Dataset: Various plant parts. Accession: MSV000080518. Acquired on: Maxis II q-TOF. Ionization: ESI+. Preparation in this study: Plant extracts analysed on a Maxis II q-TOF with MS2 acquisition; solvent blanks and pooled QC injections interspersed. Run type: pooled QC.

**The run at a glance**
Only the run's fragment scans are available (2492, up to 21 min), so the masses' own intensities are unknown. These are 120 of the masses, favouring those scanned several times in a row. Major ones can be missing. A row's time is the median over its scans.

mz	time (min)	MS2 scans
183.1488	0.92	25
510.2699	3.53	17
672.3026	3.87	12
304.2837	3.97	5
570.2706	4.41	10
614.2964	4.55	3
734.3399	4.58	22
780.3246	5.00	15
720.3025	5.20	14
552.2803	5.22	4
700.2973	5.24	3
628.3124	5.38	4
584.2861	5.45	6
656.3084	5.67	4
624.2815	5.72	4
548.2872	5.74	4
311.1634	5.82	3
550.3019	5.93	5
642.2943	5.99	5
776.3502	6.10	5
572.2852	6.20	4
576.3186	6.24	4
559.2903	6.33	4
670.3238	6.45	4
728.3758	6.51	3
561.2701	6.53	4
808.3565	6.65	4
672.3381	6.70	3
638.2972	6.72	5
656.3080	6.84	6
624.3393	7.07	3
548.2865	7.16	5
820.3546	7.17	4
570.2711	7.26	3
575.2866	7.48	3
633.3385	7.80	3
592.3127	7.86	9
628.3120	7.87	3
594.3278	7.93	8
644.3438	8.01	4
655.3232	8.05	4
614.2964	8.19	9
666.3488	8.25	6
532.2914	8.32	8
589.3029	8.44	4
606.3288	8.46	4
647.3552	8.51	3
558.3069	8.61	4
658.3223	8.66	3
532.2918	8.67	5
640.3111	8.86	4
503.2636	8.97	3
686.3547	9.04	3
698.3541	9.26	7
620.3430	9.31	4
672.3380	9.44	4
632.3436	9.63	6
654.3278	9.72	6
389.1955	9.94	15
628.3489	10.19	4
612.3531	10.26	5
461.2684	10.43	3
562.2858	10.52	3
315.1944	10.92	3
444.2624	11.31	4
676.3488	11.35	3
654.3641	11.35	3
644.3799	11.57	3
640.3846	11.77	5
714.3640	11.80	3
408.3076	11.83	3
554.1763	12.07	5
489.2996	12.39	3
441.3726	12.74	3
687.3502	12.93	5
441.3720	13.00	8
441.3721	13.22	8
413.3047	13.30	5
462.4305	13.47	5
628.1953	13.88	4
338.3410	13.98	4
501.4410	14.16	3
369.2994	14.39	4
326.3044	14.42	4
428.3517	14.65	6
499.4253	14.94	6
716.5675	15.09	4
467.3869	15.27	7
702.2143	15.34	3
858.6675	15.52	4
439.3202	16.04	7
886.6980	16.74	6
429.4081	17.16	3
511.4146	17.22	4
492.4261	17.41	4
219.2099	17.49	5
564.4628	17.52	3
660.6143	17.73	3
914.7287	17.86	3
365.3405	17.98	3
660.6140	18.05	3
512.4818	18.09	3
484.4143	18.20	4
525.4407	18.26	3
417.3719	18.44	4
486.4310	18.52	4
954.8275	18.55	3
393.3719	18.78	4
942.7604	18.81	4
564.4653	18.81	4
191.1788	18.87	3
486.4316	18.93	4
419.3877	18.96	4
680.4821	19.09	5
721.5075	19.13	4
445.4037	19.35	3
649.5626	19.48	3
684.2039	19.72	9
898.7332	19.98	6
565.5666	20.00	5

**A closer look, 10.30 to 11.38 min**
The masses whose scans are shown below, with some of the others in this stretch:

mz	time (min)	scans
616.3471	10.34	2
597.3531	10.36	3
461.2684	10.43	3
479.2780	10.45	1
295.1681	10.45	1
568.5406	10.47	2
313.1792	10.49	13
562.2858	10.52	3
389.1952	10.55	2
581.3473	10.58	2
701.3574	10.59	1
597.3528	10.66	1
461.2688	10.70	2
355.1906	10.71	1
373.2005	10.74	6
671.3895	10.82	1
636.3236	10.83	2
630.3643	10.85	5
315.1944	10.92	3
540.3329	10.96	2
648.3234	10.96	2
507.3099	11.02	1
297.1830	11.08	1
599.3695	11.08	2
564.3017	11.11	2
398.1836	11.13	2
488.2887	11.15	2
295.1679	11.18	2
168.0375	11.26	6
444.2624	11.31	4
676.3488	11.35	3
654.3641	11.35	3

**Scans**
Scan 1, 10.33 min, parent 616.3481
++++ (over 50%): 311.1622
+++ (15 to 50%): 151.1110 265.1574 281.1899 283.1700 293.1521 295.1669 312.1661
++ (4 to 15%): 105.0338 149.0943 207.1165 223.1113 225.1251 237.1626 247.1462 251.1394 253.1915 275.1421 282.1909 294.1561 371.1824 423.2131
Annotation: Likely formula C34H46O9 ([M+NH4]+, ion C34H50NO9+).
Peak formulas, by exact mass:
105.0338 = C7H5O+
149.0943 = C10H13O+
151.1110 = C10H15O+
207.1165 = C16H15+
223.1113 = C16H15O+
225.1251 = C16H17O+
237.1626 = C18H21+
247.1462 = C19H19+
253.1915 = C19H25+
265.1574 = C19H21O+
275.1421 = C20H19O+
281.1899 = C20H25O+
283.1700 = C19H23O2+
293.1521 = C20H21O2+
295.1669 = C20H23O2+
311.1622 = C20H23O3+
371.1824 = C22H27O5+
423.2131 = C26H31O5+

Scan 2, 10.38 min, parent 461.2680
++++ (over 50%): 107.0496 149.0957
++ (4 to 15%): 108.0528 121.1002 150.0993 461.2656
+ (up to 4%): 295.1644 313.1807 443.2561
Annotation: Ion formula probably C30H37O4+. Another ion of the same compound would help confirm this.
Peak formulas, by exact mass:
107.0496 = C7H7O+
121.1002 = C9H13+
149.0957 = C10H13O+
461.2656 = precursor

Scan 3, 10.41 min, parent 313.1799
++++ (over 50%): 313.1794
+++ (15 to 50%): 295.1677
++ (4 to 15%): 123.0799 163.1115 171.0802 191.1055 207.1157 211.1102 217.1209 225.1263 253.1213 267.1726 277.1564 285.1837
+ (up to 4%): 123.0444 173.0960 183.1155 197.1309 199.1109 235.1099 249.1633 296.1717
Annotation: Ion formula probably C20H25O3+.
Peak formulas, by exact mass:
123.0444 = C7H7O2+
123.0799 = C8H11O+
163.1115 = C11H15O+
171.0802 = C12H11O+
173.0960 = C12H13O+
183.1155 = C14H15+
191.1055 = C12H15O2+
197.1309 = C15H17+
199.1109 = C14H15O+
207.1157 = C16H15+
211.1102 = C15H15O+
217.1209 = C14H17O2+
225.1263 = C16H17O+
235.1099 = C17H15O+
249.1633 = C19H21+
253.1213 = C17H17O2+
267.1726 = C19H23O+
277.1564 = C20H21O+
285.1837 = C19H25O2+
295.1677 = C20H23O2+
313.1794 = precursor

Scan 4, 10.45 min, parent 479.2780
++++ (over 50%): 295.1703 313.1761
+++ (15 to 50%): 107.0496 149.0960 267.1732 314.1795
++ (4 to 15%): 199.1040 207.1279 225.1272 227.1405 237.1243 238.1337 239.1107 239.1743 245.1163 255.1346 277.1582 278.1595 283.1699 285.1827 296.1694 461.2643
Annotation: Likely formula C30H38O5 ([M+H]+, ion C30H39O5+). A better scan would help confirm this.
Peak formulas, by exact mass:
107.0496 = C7H7O+
149.0960 = C10H13O+
225.1272 = C16H17O+
227.1405 = C16H19O+
237.1243 = C17H17O+
245.1163 = C15H17O3+
255.1346 = C17H19O2+
267.1732 = C19H23O+
277.1582 = C20H21O+
283.1699 = C19H23O2+
285.1827 = C19H25O2+
295.1703 = C20H23O2+
313.1761 = C20H25O3+
461.2643 = C30H37O4+

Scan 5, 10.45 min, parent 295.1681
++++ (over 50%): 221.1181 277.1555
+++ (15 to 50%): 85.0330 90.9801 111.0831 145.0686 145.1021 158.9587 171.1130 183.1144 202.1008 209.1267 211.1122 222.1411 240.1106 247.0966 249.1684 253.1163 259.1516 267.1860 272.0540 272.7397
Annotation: Neutral losses: H2O to 277.1555. Formula candidates: C12H27N2O4S+ 0.32.

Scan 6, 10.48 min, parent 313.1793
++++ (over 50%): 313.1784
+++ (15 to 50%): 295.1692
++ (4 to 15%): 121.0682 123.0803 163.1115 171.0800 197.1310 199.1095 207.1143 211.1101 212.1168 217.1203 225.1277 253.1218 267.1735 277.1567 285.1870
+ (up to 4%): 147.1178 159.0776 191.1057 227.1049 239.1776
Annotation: The ion is C20H25O3+.
Peak formulas, by exact mass:
123.0803 = C8H11O+
147.1178 = C11H15+
163.1115 = C11H15O+
171.0800 = C12H11O+
191.1057 = C12H15O2+
197.1310 = C15H17+
199.1095 = C14H15O+
207.1143 = C16H15+
211.1101 = C15H15O+
217.1203 = C14H17O2+
225.1277 = C16H17O+
227.1049 = C15H15O2+
239.1776 = C18H23+
253.1218 = C17H17O2+
267.1735 = C19H23O+
277.1567 = C20H21O+
285.1870 = C19H25O2+
295.1692 = C20H23O2+
313.1784 = precursor

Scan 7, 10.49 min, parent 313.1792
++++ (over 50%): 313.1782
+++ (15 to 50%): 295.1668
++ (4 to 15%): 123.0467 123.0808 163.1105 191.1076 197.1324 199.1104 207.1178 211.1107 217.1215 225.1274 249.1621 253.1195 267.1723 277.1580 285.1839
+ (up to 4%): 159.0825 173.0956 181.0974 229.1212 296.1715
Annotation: Ion formula probably C20H25O3+.
Peak formulas, by exact mass:
123.0808 = C8H11O+
163.1105 = C11H15O+
173.0956 = C12H13O+
191.1076 = C12H15O2+
197.1324 = C15H17+
199.1104 = C14H15O+
207.1178 = C16H15+
211.1107 = C15H15O+
217.1215 = C14H17O2+
225.1274 = C16H17O+
229.1212 = C15H17O2+
249.1621 = C19H21+
253.1195 = C17H17O2+
267.1723 = C19H23O+
277.1580 = C20H21O+
285.1839 = C19H25O2+
295.1668 = C20H23O2+
313.1782 = precursor

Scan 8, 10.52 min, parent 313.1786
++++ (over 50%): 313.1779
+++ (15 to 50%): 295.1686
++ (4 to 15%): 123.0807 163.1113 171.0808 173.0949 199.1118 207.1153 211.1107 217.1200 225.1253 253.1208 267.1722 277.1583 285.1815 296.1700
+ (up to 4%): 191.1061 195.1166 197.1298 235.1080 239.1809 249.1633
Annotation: The ion is C20H25O3+. A better scan would help confirm this.
Peak formulas, by exact mass:
123.0807 = C8H11O+
163.1113 = C11H15O+
171.0808 = C12H11O+
173.0949 = C12H13O+
191.1061 = C12H15O2+
195.1166 = C15H15+
197.1298 = C15H17+
199.1118 = C14H15O+
207.1153 = C16H15+
211.1107 = C15H15O+
217.1200 = C14H17O2+
225.1253 = C16H17O+
239.1809 = C18H23+
249.1633 = C19H21+
253.1208 = C17H17O2+
267.1722 = C19H23O+
277.1583 = C20H21O+
285.1815 = C19H25O2+
295.1686 = C20H23O2+
313.1779 = precursor

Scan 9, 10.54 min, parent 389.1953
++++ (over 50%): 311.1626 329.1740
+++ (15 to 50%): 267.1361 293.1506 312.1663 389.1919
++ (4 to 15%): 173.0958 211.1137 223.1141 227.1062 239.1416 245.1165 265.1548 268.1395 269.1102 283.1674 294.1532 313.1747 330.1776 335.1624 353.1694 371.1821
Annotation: Likely formula C22H28O6 ([M+H]+, ion C22H29O6+).
Peak formulas, by exact mass:
173.0958 = C12H13O+
211.1137 = C15H15O+
227.1062 = C15H15O2+
239.1416 = C17H19O+
245.1165 = C15H17O3+
267.1361 = C18H19O2+
283.1674 = C19H23O2+
293.1506 = C20H21O2+
311.1626 = C20H23O3+
329.1740 = C20H25O4+
335.1624 = C22H23O3+
371.1821 = C22H27O5+
389.1919 = precursor

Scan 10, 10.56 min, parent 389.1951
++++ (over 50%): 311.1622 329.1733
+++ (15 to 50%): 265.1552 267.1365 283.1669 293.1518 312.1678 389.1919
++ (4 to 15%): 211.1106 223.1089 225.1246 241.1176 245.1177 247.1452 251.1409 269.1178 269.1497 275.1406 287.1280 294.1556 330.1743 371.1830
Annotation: Likely formula C22H28O6 ([M+H]+, ion C22H29O6+).
Peak formulas, by exact mass:
211.1106 = C15H15O+
223.1089 = C16H15O+
225.1246 = C16H17O+
245.1177 = C15H17O3+
247.1452 = C19H19+
251.1409 = C18H19O+
265.1552 = C19H21O+
267.1365 = C18H19O2+
269.1178 = C17H17O3+
275.1406 = C20H19O+
283.1669 = C19H23O2+
287.1280 = C17H19O4+
293.1518 = C20H21O2+
311.1622 = C20H23O3+
329.1733 = C20H25O4+
371.1830 = C22H27O5+
389.1919 = precursor

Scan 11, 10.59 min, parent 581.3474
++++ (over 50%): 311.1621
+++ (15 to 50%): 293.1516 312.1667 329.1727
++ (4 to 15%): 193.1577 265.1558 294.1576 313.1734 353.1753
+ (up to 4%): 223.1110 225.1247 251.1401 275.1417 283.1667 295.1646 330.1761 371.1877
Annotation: The ion is C35H49O7+.
Peak formulas, by exact mass:
193.1577 = C13H21O+
265.1558 = C19H21O+
293.1516 = C20H21O2+
311.1621 = C20H23O3+
329.1727 = C20H25O4+
353.1753 = C22H25O4+

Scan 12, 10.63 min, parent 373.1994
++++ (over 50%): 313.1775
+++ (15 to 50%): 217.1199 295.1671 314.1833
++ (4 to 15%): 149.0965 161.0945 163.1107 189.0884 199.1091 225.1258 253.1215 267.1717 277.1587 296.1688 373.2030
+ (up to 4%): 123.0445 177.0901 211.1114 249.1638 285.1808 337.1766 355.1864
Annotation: Ion formula probably C22H29O5+.
Peak formulas, by exact mass:
149.0965 = C10H13O+
161.0945 = C11H13O+
163.1107 = C11H15O+
189.0884 = C12H13O2+
199.1091 = C14H15O+
217.1199 = C14H17O2+
225.1258 = C16H17O+
253.1215 = C17H17O2+
267.1717 = C19H23O+
277.1587 = C20H21O+
295.1671 = C20H23O2+
313.1775 = C20H25O3+
373.2030 = precursor

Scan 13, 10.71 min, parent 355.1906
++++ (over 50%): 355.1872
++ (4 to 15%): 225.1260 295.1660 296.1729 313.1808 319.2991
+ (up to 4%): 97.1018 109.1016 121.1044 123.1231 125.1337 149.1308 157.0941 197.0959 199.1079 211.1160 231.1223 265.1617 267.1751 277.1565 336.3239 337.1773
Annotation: Ion formula probably C22H27O4+.
Peak formulas, by exact mass:
97.1018 = C7H13+
109.1016 = C8H13+
125.1337 = C9H17+
149.1308 = C11H17+
197.0959 = C14H13O+
225.1260 = C16H17O+
267.1751 = C19H23O+
277.1565 = C20H21O+
295.1660 = C20H23O2+
313.1808 = C20H25O3+
337.1773 = C22H25O3+
355.1872 = precursor

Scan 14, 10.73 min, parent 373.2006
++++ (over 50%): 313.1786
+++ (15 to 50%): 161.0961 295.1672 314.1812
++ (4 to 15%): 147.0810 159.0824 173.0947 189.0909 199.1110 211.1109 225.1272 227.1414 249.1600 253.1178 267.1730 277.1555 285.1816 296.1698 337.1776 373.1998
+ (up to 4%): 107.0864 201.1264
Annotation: The ion is C22H29O5+.
Peak formulas, by exact mass:
147.0810 = C10H11O+
161.0961 = C11H13O+
173.0947 = C12H13O+
189.0909 = C12H13O2+
199.1110 = C14H15O+
211.1109 = C15H15O+
225.1272 = C16H17O+
227.1414 = C16H19O+
267.1730 = C19H23O+
277.1555 = C20H21O+
285.1816 = C19H25O2+
295.1672 = C20H23O2+
313.1786 = C20H25O3+
337.1776 = C22H25O3+
373.1998 = precursor

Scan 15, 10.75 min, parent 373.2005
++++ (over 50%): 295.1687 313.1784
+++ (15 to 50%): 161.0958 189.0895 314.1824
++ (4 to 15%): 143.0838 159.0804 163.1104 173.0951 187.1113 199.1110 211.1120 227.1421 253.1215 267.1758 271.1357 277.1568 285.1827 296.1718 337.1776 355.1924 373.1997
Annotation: The ion is C22H29O5+.
Peak formulas, by exact mass:
143.0838 = C11H11+
159.0804 = C11H11O+
161.0958 = C11H13O+
163.1104 = C11H15O+
173.0951 = C12H13O+
187.1113 = C13H15O+
189.0895 = C12H13O2+
199.1110 = C14H15O+
211.1120 = C15H15O+
227.1421 = C16H19O+
253.1215 = C17H17O2+
267.1758 = C19H23O+
277.1568 = C20H21O+
285.1827 = C19H25O2+
295.1687 = C20H23O2+
313.1784 = C20H25O3+
337.1776 = C22H25O3+
355.1924 = C22H27O4+
373.1997 = precursor

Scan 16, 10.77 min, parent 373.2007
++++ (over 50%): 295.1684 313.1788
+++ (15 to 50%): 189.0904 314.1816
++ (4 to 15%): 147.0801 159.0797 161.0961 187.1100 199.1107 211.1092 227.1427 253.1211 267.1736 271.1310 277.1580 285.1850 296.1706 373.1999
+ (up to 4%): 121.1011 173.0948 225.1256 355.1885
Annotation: The ion is C22H29O5+.
Peak formulas, by exact mass:
147.0801 = C10H11O+
159.0797 = C11H11O+
161.0961 = C11H13O+
187.1100 = C13H15O+
189.0904 = C12H13O2+
199.1107 = C14H15O+
211.1092 = C15H15O+
227.1427 = C16H19O+
253.1211 = C17H17O2+
267.1736 = C19H23O+
271.1310 = C17H19O3+
277.1580 = C20H21O+
285.1850 = C19H25O2+
295.1684 = C20H23O2+
313.1788 = C20H25O3+
373.1999 = precursor

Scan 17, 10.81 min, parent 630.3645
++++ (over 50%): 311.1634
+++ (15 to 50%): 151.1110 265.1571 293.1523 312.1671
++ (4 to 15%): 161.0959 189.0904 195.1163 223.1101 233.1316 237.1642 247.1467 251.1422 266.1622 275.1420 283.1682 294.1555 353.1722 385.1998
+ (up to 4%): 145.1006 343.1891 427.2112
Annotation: Likely formula C35H48O9 ([M+NH4]+, ion C35H52NO9+).
Peak formulas, by exact mass:
151.1110 = C10H15O+
161.0959 = C11H13O+
189.0904 = C12H13O2+
195.1163 = C15H15+
223.1101 = C16H15O+
233.1316 = C18H17+
237.1642 = C18H21+
247.1467 = C19H19+
251.1422 = C18H19O+
265.1571 = C19H21O+
275.1420 = C20H19O+
283.1682 = C19H23O2+
293.1523 = C20H21O2+
311.1634 = C20H23O3+
353.1722 = C22H25O4+
385.1998 = C23H29O5+

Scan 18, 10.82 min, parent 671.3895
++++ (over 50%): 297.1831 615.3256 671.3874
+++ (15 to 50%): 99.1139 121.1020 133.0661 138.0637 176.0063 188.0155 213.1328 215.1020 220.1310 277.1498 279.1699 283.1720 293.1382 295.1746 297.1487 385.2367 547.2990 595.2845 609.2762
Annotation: Neutral losses: C4H8 to 615.3256. Small ions: 121.1020 C9H13+.

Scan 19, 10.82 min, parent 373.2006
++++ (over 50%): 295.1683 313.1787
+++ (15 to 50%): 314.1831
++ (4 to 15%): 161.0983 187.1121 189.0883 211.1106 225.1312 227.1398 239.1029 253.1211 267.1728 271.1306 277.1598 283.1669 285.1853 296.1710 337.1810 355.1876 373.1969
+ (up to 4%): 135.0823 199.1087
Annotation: The ion is C22H29O5+.
Peak formulas, by exact mass:
187.1121 = C13H15O+
211.1106 = C15H15O+
253.1211 = C17H17O2+
267.1728 = C19H23O+
271.1306 = C17H19O3+
277.1598 = C20H21O+
283.1669 = C19H23O2+
285.1853 = C19H25O2+
295.1683 = C20H23O2+
313.1787 = C20H25O3+
337.1810 = C22H25O3+
355.1876 = C22H27O4+
373.1969 = precursor

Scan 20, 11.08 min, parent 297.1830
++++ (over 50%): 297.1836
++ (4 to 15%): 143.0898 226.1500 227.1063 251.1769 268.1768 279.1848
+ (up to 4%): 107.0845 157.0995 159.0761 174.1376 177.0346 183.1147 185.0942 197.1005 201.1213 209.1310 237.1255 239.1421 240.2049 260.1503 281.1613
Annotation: The ion is C20H25O2+. A better scan would help confirm this.

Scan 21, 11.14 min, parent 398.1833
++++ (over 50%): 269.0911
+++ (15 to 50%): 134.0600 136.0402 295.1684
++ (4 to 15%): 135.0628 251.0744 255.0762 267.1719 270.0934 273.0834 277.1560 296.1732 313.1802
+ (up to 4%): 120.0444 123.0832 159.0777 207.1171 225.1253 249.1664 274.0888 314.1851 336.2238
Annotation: Unknown.

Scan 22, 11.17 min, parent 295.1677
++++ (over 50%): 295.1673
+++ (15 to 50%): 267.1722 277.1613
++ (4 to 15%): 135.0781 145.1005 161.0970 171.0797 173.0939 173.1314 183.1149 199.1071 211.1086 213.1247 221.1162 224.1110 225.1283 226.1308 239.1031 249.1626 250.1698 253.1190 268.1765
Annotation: Ion formula probably C20H23O2+. A better scan would help confirm this.
Peak formulas, by exact mass:
145.1005 = C11H13+
161.0970 = C11H13O+
171.0797 = C12H11O+
173.0939 = C12H13O+
173.1314 = C13H17+
183.1149 = C14H15+
213.1247 = C15H17O+
225.1283 = C16H17O+
249.1626 = C19H21+
253.1190 = C17H17O2+
267.1722 = C19H23O+
277.1613 = C20H21O+
295.1673 = precursor

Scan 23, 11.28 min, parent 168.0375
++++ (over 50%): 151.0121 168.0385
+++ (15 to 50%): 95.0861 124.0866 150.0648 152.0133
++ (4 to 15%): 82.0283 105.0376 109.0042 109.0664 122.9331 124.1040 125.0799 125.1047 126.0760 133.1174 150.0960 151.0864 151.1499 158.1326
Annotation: Neutral losses: NH3 to 151.0121.

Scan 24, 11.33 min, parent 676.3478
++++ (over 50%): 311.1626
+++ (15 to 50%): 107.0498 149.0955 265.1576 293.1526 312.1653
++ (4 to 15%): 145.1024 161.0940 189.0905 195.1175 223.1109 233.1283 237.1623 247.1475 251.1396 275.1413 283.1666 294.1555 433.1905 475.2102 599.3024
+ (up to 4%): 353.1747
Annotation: Likely formula C39H46O9 ([M+NH4]+, ion C39H50NO9+). Class: Prenol lipids. A better scan would help confirm this.
Peak formulas, by exact mass:
107.0498 = C7H7O+
145.1024 = C11H13+
149.0955 = C10H13O+
161.0940 = C11H13O+
189.0905 = C12H13O2+
195.1175 = C15H15+
223.1109 = C16H15O+
237.1623 = C18H21+
247.1475 = C19H19+
251.1396 = C18H19O+
265.1576 = C19H21O+
275.1413 = C20H19O+
283.1666 = C19H23O2+
293.1526 = C20H21O2+
311.1626 = C20H23O3+
475.2102 = C29H31O6+
599.3024 = C37H43O7+

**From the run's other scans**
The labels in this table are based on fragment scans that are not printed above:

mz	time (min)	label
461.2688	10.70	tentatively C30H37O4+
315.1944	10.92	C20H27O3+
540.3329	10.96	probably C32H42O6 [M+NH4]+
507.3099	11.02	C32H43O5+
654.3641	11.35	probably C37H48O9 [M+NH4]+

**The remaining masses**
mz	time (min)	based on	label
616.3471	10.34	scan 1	probably C34H46O9 [M+NH4]+
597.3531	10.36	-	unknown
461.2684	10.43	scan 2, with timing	probably [M+H-H2O]+ of the molecule that gives 479.2780 (C30H38O5)
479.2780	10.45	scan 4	probably C30H38O5 [M+H]+
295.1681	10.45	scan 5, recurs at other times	unknown (perhaps background, or a peak's tail)
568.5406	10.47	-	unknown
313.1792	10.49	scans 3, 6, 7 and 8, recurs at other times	tentatively C20H25O3+ (perhaps background, or a peak's tail)
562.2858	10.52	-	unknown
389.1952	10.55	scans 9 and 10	probably C22H28O6 [M+H]+
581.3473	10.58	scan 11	C35H49O7+
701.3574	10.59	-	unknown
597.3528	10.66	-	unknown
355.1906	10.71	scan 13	tentatively C22H27O4+
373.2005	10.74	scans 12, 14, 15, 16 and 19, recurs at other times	tentatively C22H29O5+ (perhaps background, or a peak's tail)
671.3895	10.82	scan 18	unknown
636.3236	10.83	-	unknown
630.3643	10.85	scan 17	probably C35H48O9 [M+NH4]+
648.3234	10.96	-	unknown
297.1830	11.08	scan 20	probably C20H25O2+
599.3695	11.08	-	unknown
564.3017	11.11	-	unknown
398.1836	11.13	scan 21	unknown
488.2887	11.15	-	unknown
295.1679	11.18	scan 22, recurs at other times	tentatively C20H23O2+ (perhaps background, or a peak's tail)
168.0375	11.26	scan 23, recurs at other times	unknown (perhaps background, or a peak's tail)
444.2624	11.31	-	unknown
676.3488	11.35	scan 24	probably C39H46O9 [M+NH4]+

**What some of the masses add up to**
- At 10.45 min, 2 masses probably come from one molecule, C30H38O5: 479.2780 [M+H]+ and 461.2684 [M+H-H2O]+.